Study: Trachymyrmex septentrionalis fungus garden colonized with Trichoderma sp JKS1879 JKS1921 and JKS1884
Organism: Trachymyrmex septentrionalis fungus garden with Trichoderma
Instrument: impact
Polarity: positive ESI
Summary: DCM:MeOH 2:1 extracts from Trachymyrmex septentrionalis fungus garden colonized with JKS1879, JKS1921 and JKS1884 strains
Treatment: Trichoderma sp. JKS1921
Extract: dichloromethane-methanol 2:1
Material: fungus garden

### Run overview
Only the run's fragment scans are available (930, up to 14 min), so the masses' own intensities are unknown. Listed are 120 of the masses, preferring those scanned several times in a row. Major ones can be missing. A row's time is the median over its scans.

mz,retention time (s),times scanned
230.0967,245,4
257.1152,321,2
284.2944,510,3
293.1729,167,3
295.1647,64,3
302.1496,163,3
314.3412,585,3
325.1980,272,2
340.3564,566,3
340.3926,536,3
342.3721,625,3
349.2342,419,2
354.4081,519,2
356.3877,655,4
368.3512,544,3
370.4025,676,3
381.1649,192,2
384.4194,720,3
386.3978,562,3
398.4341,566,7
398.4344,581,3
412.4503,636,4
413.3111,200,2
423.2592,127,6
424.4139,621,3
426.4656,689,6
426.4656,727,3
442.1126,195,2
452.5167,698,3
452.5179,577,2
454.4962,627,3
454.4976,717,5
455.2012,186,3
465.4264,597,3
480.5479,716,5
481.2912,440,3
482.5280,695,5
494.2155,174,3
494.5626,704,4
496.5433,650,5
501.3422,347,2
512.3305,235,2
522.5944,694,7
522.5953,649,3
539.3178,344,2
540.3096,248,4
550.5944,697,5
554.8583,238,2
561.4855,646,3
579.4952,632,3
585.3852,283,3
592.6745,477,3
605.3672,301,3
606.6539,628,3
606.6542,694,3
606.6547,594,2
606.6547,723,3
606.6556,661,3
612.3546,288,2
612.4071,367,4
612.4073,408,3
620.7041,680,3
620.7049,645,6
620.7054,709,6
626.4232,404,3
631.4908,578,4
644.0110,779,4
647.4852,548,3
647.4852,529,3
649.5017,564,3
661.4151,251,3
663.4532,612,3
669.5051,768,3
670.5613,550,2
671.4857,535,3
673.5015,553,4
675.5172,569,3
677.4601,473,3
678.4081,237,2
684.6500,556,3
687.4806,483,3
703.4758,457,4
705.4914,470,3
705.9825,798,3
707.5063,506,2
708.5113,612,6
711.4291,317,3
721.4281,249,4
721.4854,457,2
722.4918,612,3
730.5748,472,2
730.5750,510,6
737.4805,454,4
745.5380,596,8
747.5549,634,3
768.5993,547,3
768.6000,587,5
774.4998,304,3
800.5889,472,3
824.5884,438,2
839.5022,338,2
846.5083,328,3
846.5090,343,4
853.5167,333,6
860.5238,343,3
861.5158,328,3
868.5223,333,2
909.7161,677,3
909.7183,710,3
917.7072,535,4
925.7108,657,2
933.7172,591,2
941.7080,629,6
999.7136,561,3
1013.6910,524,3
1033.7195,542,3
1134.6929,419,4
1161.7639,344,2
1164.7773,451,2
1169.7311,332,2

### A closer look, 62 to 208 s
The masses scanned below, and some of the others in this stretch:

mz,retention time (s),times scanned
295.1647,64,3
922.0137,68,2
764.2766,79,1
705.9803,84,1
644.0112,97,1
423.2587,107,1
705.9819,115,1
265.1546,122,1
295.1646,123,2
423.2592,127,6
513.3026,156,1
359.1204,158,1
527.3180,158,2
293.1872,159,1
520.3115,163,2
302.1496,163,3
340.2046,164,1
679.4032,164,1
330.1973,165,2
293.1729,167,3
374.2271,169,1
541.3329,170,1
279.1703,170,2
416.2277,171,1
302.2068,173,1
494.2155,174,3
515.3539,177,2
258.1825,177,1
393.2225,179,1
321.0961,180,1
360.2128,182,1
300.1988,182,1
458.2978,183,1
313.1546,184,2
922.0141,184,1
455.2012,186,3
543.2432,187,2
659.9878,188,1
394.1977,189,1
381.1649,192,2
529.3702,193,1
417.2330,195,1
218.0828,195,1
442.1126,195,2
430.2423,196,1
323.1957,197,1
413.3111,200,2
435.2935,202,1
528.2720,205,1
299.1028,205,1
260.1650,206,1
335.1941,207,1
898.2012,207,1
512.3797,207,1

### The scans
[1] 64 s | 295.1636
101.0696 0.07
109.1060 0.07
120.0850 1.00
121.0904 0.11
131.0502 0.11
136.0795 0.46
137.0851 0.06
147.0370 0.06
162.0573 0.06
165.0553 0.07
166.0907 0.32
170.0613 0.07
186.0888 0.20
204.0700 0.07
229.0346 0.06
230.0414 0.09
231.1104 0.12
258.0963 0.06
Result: Ion formula C15H23N2O4+; adduct and structure open. This scan alone may not settle the call. Much of the strong signal is not assigned to this ion.

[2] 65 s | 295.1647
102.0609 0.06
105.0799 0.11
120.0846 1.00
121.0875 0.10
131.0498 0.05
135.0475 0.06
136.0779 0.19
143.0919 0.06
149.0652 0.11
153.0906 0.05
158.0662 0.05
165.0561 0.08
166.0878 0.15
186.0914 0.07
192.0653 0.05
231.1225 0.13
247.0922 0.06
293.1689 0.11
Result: Likely formula C15H22N2O4 ([M+H]+, ion C15H23N2O4+). Much of the strong signal is not assigned to this ion.

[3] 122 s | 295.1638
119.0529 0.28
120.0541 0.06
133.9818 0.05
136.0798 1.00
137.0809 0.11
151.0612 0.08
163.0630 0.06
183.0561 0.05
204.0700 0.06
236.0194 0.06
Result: Ion formula C15H23N2O4+; adduct and structure open. This scan alone may not settle the call. Much of the strong signal is not assigned to this ion.

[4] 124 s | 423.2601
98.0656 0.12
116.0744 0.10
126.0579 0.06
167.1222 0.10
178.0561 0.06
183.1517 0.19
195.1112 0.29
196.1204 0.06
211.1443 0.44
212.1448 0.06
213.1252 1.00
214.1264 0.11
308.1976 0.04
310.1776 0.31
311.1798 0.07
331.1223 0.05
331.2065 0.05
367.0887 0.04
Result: Likely formula C21H34N4O5 ([M+H]+, ion C21H35N4O5+). Likely class: Polypeptides. This scan alone may not settle the call.
Assigned peaks:
  310.1776: C15H24N3O4+
  308.1976: C16H26N3O3+
  213.1252: C10H17N2O3+
  211.1443: C11H19N2O2+
  196.1204: C7H18NO5+
Chance of each structure for C21H34N4O5 [M+H]+:
  11% CC(C)CC(N)C(=O)N1CCCC1C(=O)N1CCCC1C(=O)N1CCCC1C(=O)O (in silico)
  8% CCC(C)C(N)C(=O)N1CCCC1C(=O)N1CCCC1C(=O)N1CCCC1C(=O)O (in silico)
  81% something else

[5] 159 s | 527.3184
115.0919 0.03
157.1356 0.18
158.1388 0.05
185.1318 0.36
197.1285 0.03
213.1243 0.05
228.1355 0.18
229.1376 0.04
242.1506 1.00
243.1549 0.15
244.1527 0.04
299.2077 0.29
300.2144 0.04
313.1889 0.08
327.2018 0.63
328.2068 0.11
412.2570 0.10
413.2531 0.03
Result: Tentative composition C24H43N6O7+.
Assigned peaks:
  412.2570: C19H34N5O5+
  327.2018: C10H27N6O6+
  313.1889: C14H25N4O4+
  242.1506: C11H20N3O3+
  228.1355: C10H18N3O3+
  213.1243: C10H17N2O3+
  157.1356: C8H17N2O+

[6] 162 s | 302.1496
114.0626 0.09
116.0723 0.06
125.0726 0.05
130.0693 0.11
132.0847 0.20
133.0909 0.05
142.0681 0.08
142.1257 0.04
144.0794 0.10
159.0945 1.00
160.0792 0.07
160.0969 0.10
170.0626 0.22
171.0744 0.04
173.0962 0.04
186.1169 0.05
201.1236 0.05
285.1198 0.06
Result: Ion formula C16H20N3O3+; adduct and structure open. This scan alone may not settle the call. Much of the strong signal is not assigned to this ion.

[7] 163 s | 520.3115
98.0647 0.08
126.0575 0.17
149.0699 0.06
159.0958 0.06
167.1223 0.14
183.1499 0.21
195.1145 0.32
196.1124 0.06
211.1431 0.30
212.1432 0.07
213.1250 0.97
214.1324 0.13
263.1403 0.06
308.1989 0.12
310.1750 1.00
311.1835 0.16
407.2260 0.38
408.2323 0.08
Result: Likely formula C26H41N5O6 ([M+H]+, ion C26H42N5O6+). Likely class: Polypeptides.
Assigned peaks:
  310.1750: C10H24N5O6+
  308.1989: C16H26N3O3+
  263.1403: C14H19N2O3+
  213.1250: C10H17N2O3+
  212.1432: C15H18N+
  211.1431: C9H17N5O+•
  196.1124: C14H14N+
  195.1145: C10H15N2O2+
  183.1499: C10H19N2O+
Chance of each structure for C26H41N5O6 [M+H]+:
  12% CCC(C)C(N)C(=O)N1CCCC1C(=O)N1CCCC1C(=O)N1CCCC1C(=O)N1CCCC1C(=O)O (in silico)
  8% CC(C)CC(N)C(=O)N1CCCC1C(=O)N1CCCC1C(=O)N1CCCC1C(=O)N1CCCC1C(=O)O (in silico)
  80% something else

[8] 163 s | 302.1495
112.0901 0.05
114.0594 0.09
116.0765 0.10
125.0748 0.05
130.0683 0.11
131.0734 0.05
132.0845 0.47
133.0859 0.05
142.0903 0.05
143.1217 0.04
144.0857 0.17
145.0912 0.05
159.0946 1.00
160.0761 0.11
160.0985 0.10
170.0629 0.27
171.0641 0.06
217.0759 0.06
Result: Ion formula C16H20N3O3+; adduct and structure open. This scan alone may not settle the call. Much of the strong signal is not assigned to this ion.

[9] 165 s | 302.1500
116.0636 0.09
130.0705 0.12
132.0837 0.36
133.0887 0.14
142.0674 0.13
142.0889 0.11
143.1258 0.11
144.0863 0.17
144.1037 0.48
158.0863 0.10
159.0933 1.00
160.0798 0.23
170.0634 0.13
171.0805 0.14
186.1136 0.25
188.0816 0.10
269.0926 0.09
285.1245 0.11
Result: Tentatively trp-pro, NC(Cc1c[nH]c2ccccc12)C(=O)N1CCCC1C(=O)O or a related isomer (C16H19N3O3, [M+H]+). Likely class: Carboxylic acids and derivatives.
Assigned peaks:
  285.1245: C16H17N2O3+ (NH3 lost)
  188.0816: C10H10N3O+
  186.1136: C9H16NO3+
  171.0805: C12H11O+
  159.0933: C10H11N2+
  144.1037: C7H14NO2+
Chance of each structure for C16H19N3O3 [M+H]+:
  41% trp-pro, NC(Cc1c[nH]c2ccccc12)C(=O)N1CCCC1C(=O)O
  4% NC(Cc1cc2ccccc2[nH]1)C(=O)N1CCCC1C(=O)O
  55% something else

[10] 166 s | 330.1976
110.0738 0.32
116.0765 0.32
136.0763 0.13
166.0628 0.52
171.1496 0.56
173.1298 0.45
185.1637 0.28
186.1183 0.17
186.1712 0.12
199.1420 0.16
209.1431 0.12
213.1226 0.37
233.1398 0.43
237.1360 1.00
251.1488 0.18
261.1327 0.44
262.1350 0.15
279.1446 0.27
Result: No formula scored well. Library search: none.

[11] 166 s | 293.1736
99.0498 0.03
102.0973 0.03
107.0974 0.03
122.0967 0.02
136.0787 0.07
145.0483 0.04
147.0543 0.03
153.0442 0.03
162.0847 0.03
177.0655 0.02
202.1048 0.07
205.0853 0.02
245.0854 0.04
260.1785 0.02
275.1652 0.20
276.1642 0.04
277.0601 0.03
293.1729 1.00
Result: Tentative composition C15H26NaO4+. This scan alone may not settle the call.

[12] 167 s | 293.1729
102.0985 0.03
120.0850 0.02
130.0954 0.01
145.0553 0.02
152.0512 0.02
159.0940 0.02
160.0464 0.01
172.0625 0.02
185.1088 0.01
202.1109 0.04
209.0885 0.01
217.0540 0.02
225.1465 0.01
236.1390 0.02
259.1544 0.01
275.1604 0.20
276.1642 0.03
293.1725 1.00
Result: Tentative composition C15H26NaO4+. This scan alone may not settle the call.

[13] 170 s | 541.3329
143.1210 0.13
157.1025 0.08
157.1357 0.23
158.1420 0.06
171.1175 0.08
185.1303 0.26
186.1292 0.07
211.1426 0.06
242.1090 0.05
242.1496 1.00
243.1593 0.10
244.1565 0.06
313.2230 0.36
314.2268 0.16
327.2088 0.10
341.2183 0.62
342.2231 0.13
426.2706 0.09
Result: Small ions: 171.1175 C13H15+, 157.1025 C12H13+. No formula scored well. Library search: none.

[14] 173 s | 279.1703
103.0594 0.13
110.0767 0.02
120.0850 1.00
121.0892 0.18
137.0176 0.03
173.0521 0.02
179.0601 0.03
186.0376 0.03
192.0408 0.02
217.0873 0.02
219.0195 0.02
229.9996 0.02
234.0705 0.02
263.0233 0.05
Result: Ion formula C15H23N2O3+; adduct and structure open. This scan alone may not settle the call. Much of the strong signal is not assigned to this ion.

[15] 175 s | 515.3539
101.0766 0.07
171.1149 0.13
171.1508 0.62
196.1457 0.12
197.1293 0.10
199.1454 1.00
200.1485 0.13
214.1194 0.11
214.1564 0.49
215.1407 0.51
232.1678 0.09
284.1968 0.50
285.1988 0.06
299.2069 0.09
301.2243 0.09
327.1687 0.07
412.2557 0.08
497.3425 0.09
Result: Likely formula C24H46N6O6 ([M+H]+, ion C24H47N6O6+).
Assigned peaks:
  412.2557: C19H34N5O5+
  327.1687: C14H23N4O5+
  301.2243: C14H29N4O3+
  299.2069: C9H27N6O5+
  232.1678: C10H22N3O3+
  215.1407: C10H19N2O3+
  214.1564: C10H20N3O2+
  214.1194: C9H16N3O3+
  199.1454: C10H19N2O2+
  197.1293: C10H17N2O2+
  196.1457: C10H18N3O+
  171.1508: C9H19N2O+
  171.1149: C8H15N2O2+

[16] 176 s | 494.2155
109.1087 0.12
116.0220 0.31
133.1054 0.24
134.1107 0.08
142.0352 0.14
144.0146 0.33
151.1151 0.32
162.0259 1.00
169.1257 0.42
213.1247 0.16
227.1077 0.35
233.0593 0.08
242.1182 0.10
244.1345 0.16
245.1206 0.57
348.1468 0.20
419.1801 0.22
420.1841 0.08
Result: Likely formula C20H35N3O9S ([M+H]+, ion C20H36N3O9S+). Likely class: Carboxylic acids and derivatives.
Assigned peaks:
  244.1345: C15H18NO2+
  213.1247: C10H17N2O3+
  162.0259: C8H6N2S+•
  142.0352: C2H8NO6+
  133.1054: C7H17S+
Chance of each structure for C20H35N3O9S [M+H]+:
  18% NC(CCC(=O)NC(CSC(CCCCCCCO)CC(=O)O)C(=O)NCC(=O)O)C(=O)O (in silico)
  82% something else

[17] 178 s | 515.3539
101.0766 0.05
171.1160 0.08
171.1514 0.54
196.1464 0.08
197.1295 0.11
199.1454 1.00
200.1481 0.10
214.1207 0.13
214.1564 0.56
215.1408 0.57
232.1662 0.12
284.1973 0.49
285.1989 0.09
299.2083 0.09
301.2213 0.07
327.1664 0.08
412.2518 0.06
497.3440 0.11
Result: Likely formula C24H46N6O6 ([M+H]+, ion C24H47N6O6+).
Assigned peaks:
  497.3440: C24H45N6O5+ (H2O lost)
  327.1664: C14H23N4O5+
  299.2083: C14H27N4O3+
  284.1973: C14H26N3O3+
  232.1662: C10H22N3O3+
  215.1408: C10H19N2O3+
  214.1564: C10H20N3O2+
  214.1207: C9H16N3O3+
  199.1454: C10H19N2O2+
  197.1295: C10H17N2O2+
  196.1464: C10H18N3O+
  171.1514: C9H19N2O+

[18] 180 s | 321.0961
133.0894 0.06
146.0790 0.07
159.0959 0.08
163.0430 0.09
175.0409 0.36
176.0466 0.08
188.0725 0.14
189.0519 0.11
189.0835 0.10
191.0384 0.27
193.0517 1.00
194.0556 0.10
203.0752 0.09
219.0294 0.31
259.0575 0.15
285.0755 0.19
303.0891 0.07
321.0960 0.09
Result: Tentative composition C16H17O7+.
Assigned peaks:
  321.0960: precursor
  303.0891: C16H15O6+ (H2O lost)
  285.0755: C16H13O5+ (2 H2O lost)
  219.0294: C11H7O5+
  193.0517: C10H9O4+
  175.0409: C10H7O3+

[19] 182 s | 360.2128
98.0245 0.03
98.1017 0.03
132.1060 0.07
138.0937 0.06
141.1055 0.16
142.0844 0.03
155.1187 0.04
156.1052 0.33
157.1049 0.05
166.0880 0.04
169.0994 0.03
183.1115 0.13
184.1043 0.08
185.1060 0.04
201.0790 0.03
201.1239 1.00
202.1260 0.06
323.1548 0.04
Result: Tentative composition C16H30N3O6+.
Assigned peaks:
  201.1239: C9H17N2O3+
  166.0880: C9H12NO2+
  155.1187: C8H15N2O+

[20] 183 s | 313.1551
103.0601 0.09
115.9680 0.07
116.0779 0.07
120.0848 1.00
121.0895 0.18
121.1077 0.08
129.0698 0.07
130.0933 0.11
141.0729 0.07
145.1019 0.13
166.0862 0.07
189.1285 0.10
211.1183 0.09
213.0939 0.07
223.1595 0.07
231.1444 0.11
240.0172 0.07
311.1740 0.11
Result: Tentative composition C18H21N2O3+. Much of the strong signal is not assigned to this ion.

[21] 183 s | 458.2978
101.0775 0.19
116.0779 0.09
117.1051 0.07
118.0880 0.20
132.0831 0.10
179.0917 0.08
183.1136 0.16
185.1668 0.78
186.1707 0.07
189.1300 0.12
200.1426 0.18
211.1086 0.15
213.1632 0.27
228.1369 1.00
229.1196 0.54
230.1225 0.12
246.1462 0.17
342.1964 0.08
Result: Tentative composition C21H40N5O6+.
Assigned peaks:
  342.1964: C18H24N5O2+
  246.1462: C10H20N3O4+
  229.1196: C10H17N2O4+
  211.1086: C10H15N2O3+
  185.1668: C10H21N2O+
  183.1136: C9H15N2O2+
  179.0917: C7H15O5+
  118.0880: C5H12NO2+

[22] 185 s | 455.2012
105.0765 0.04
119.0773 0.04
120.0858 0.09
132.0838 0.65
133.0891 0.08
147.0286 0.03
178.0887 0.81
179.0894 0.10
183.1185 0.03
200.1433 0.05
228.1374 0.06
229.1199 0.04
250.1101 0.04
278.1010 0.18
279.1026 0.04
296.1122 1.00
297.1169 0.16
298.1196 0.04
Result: Ranked ion formulas (unconfirmed): C25H31N2O4S+, score 0.08. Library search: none.

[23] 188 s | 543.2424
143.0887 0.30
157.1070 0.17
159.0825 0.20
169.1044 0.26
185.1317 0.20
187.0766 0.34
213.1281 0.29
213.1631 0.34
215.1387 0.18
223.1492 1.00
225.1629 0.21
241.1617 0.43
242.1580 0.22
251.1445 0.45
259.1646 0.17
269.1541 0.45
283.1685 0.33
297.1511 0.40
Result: Ion formula C26H39O12+; adduct and structure open.
Assigned peaks:
  297.1511: C19H21O3+
  269.1541: C18H21O2+
  251.1445: C18H19O+
  241.1617: C17H21O+
  223.1492: C17H19+
  213.1281: C15H17O+
  187.0766: C12H11O2+
  159.0825: C11H11O+

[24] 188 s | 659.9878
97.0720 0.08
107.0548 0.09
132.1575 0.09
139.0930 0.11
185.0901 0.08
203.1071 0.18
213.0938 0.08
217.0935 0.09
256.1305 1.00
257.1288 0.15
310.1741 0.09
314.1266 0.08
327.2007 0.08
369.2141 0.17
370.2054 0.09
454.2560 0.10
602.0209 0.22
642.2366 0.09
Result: No formula scored well. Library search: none.

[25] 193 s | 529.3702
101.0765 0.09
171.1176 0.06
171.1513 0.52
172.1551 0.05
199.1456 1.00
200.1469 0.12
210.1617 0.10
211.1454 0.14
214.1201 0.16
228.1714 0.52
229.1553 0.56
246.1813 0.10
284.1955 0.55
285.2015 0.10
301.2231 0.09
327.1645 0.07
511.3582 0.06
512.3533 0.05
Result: Likely formula C25H48N6O6 ([M+H]+, ion C25H49N6O6+).
Assigned peaks:
  301.2231: C14H29N4O3+
  284.1955: C9H26N5O5+
  229.1553: C11H21N2O3+
  228.1714: C11H22N3O2+
  214.1201: C9H16N3O3+
  211.1454: C11H19N2O2+
  210.1617: C11H20N3O+
  199.1456: C10H19N2O2+
  171.1513: C9H19N2O+
  171.1176: C13H15+

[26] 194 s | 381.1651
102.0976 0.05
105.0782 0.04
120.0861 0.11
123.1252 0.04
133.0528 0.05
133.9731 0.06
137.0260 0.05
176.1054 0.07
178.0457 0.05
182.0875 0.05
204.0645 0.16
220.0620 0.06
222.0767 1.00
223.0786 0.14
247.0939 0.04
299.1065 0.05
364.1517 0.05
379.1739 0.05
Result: Likely formula C18H24N2O7 ([M+H]+, ion C18H25N2O7+). Likely class: Carboxylic acids and derivatives. This scan alone may not settle the call.
Assigned peaks:
  299.1065: C16H15N2O4+
  247.0939: C9H15N2O6+
  222.0767: C11H12NO4+
  220.0620: C11H10NO4+
  133.9731: C2NO6+

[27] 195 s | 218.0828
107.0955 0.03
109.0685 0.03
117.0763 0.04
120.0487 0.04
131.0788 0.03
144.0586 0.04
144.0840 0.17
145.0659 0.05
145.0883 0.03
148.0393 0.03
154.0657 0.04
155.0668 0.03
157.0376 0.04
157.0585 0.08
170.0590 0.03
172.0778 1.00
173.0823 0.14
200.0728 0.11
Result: Likely formula C12H11NO3 ([M+H]+, ion C12H12NO3+).
Assigned peaks:
  200.0728: C12H10NO2+ (H2O lost)
  172.0778: C11H10NO+ (CH2O2 lost)
  154.0657: C11H8N+ (CH2O2 + H2O lost)
  145.0659: C10H9O+ (C2H3NO2 lost)

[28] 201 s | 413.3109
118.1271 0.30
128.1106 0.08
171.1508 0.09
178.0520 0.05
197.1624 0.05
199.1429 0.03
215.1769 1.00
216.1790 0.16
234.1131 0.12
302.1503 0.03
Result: Likely formula C21H40N4O4 ([M+H]+, ion C21H41N4O4+).
Assigned peaks:
  215.1769: C11H23N2O2+
  178.0520: C9H8NO3+
  171.1508: C9H19N2O+

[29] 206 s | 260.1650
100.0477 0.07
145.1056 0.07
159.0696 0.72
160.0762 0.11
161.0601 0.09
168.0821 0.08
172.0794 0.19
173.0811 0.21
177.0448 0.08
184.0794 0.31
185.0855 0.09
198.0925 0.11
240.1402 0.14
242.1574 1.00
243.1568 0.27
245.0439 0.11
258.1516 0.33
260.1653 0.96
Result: Likely formula C16H21NO2 ([M+H]+, ion C16H22NO2+).

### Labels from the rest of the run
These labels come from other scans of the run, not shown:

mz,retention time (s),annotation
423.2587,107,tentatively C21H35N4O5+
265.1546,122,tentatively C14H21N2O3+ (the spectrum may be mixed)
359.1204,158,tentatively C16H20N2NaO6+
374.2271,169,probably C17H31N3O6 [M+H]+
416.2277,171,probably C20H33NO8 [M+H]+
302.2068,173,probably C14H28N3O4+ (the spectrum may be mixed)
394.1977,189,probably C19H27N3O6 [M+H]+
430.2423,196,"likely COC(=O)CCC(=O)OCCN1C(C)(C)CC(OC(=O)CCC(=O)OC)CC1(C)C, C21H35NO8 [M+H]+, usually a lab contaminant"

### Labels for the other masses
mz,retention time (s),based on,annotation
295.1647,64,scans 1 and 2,probably C15H22N2O4 [M+H]+ (the spectrum may be mixed)
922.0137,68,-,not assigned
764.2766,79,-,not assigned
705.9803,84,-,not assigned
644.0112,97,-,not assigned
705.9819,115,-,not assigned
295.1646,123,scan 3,probably C15H23N2O4+ (the spectrum may be mixed)
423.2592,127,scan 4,probably C21H34N4O5 [M+H]+
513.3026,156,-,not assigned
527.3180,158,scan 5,tentatively C24H43N6O7+
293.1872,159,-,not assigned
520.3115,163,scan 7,probably C26H41N5O6 [M+H]+
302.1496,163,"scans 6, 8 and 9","tentatively trp-pro or an isomer, C16H19N3O3 [M+H]+"
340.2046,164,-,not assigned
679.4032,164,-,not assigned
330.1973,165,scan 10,not assigned
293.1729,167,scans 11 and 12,tentatively C15H26NaO4+
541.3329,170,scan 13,not assigned
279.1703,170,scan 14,probably C15H23N2O3+ (the spectrum may be mixed)
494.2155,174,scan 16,probably C20H35N3O9S [M+H]+
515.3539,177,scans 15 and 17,probably C24H46N6O6 [M+H]+
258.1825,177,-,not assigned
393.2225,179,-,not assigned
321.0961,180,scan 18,tentatively C16H17O7+
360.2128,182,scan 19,tentatively C16H30N3O6+
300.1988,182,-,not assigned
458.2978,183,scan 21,tentatively C21H40N5O6+
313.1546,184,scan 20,tentatively C18H21N2O3+ (the spectrum may be mixed)
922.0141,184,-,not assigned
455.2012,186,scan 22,not assigned
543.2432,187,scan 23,C26H39O12+
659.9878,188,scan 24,not assigned
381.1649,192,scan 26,probably C18H24N2O7 [M+H]+
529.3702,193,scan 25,probably C25H48N6O6 [M+H]+
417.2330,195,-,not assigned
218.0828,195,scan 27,probably C12H11NO3 [M+H]+
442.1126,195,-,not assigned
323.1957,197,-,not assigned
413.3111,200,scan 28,probably C21H40N4O4 [M+H]+
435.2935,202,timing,probably [M+Na]+ of the molecule that gives 413.3111 (C21H40N4O4)
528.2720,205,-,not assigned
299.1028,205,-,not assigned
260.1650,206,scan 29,probably C16H21NO2 [M+H]+
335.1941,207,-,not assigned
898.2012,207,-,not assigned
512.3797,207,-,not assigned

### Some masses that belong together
- At 200 s, 2 masses probably come from one molecule, C21H40N4O4: 413.3111 [M+H]+ and 435.2935 [M+Na]+.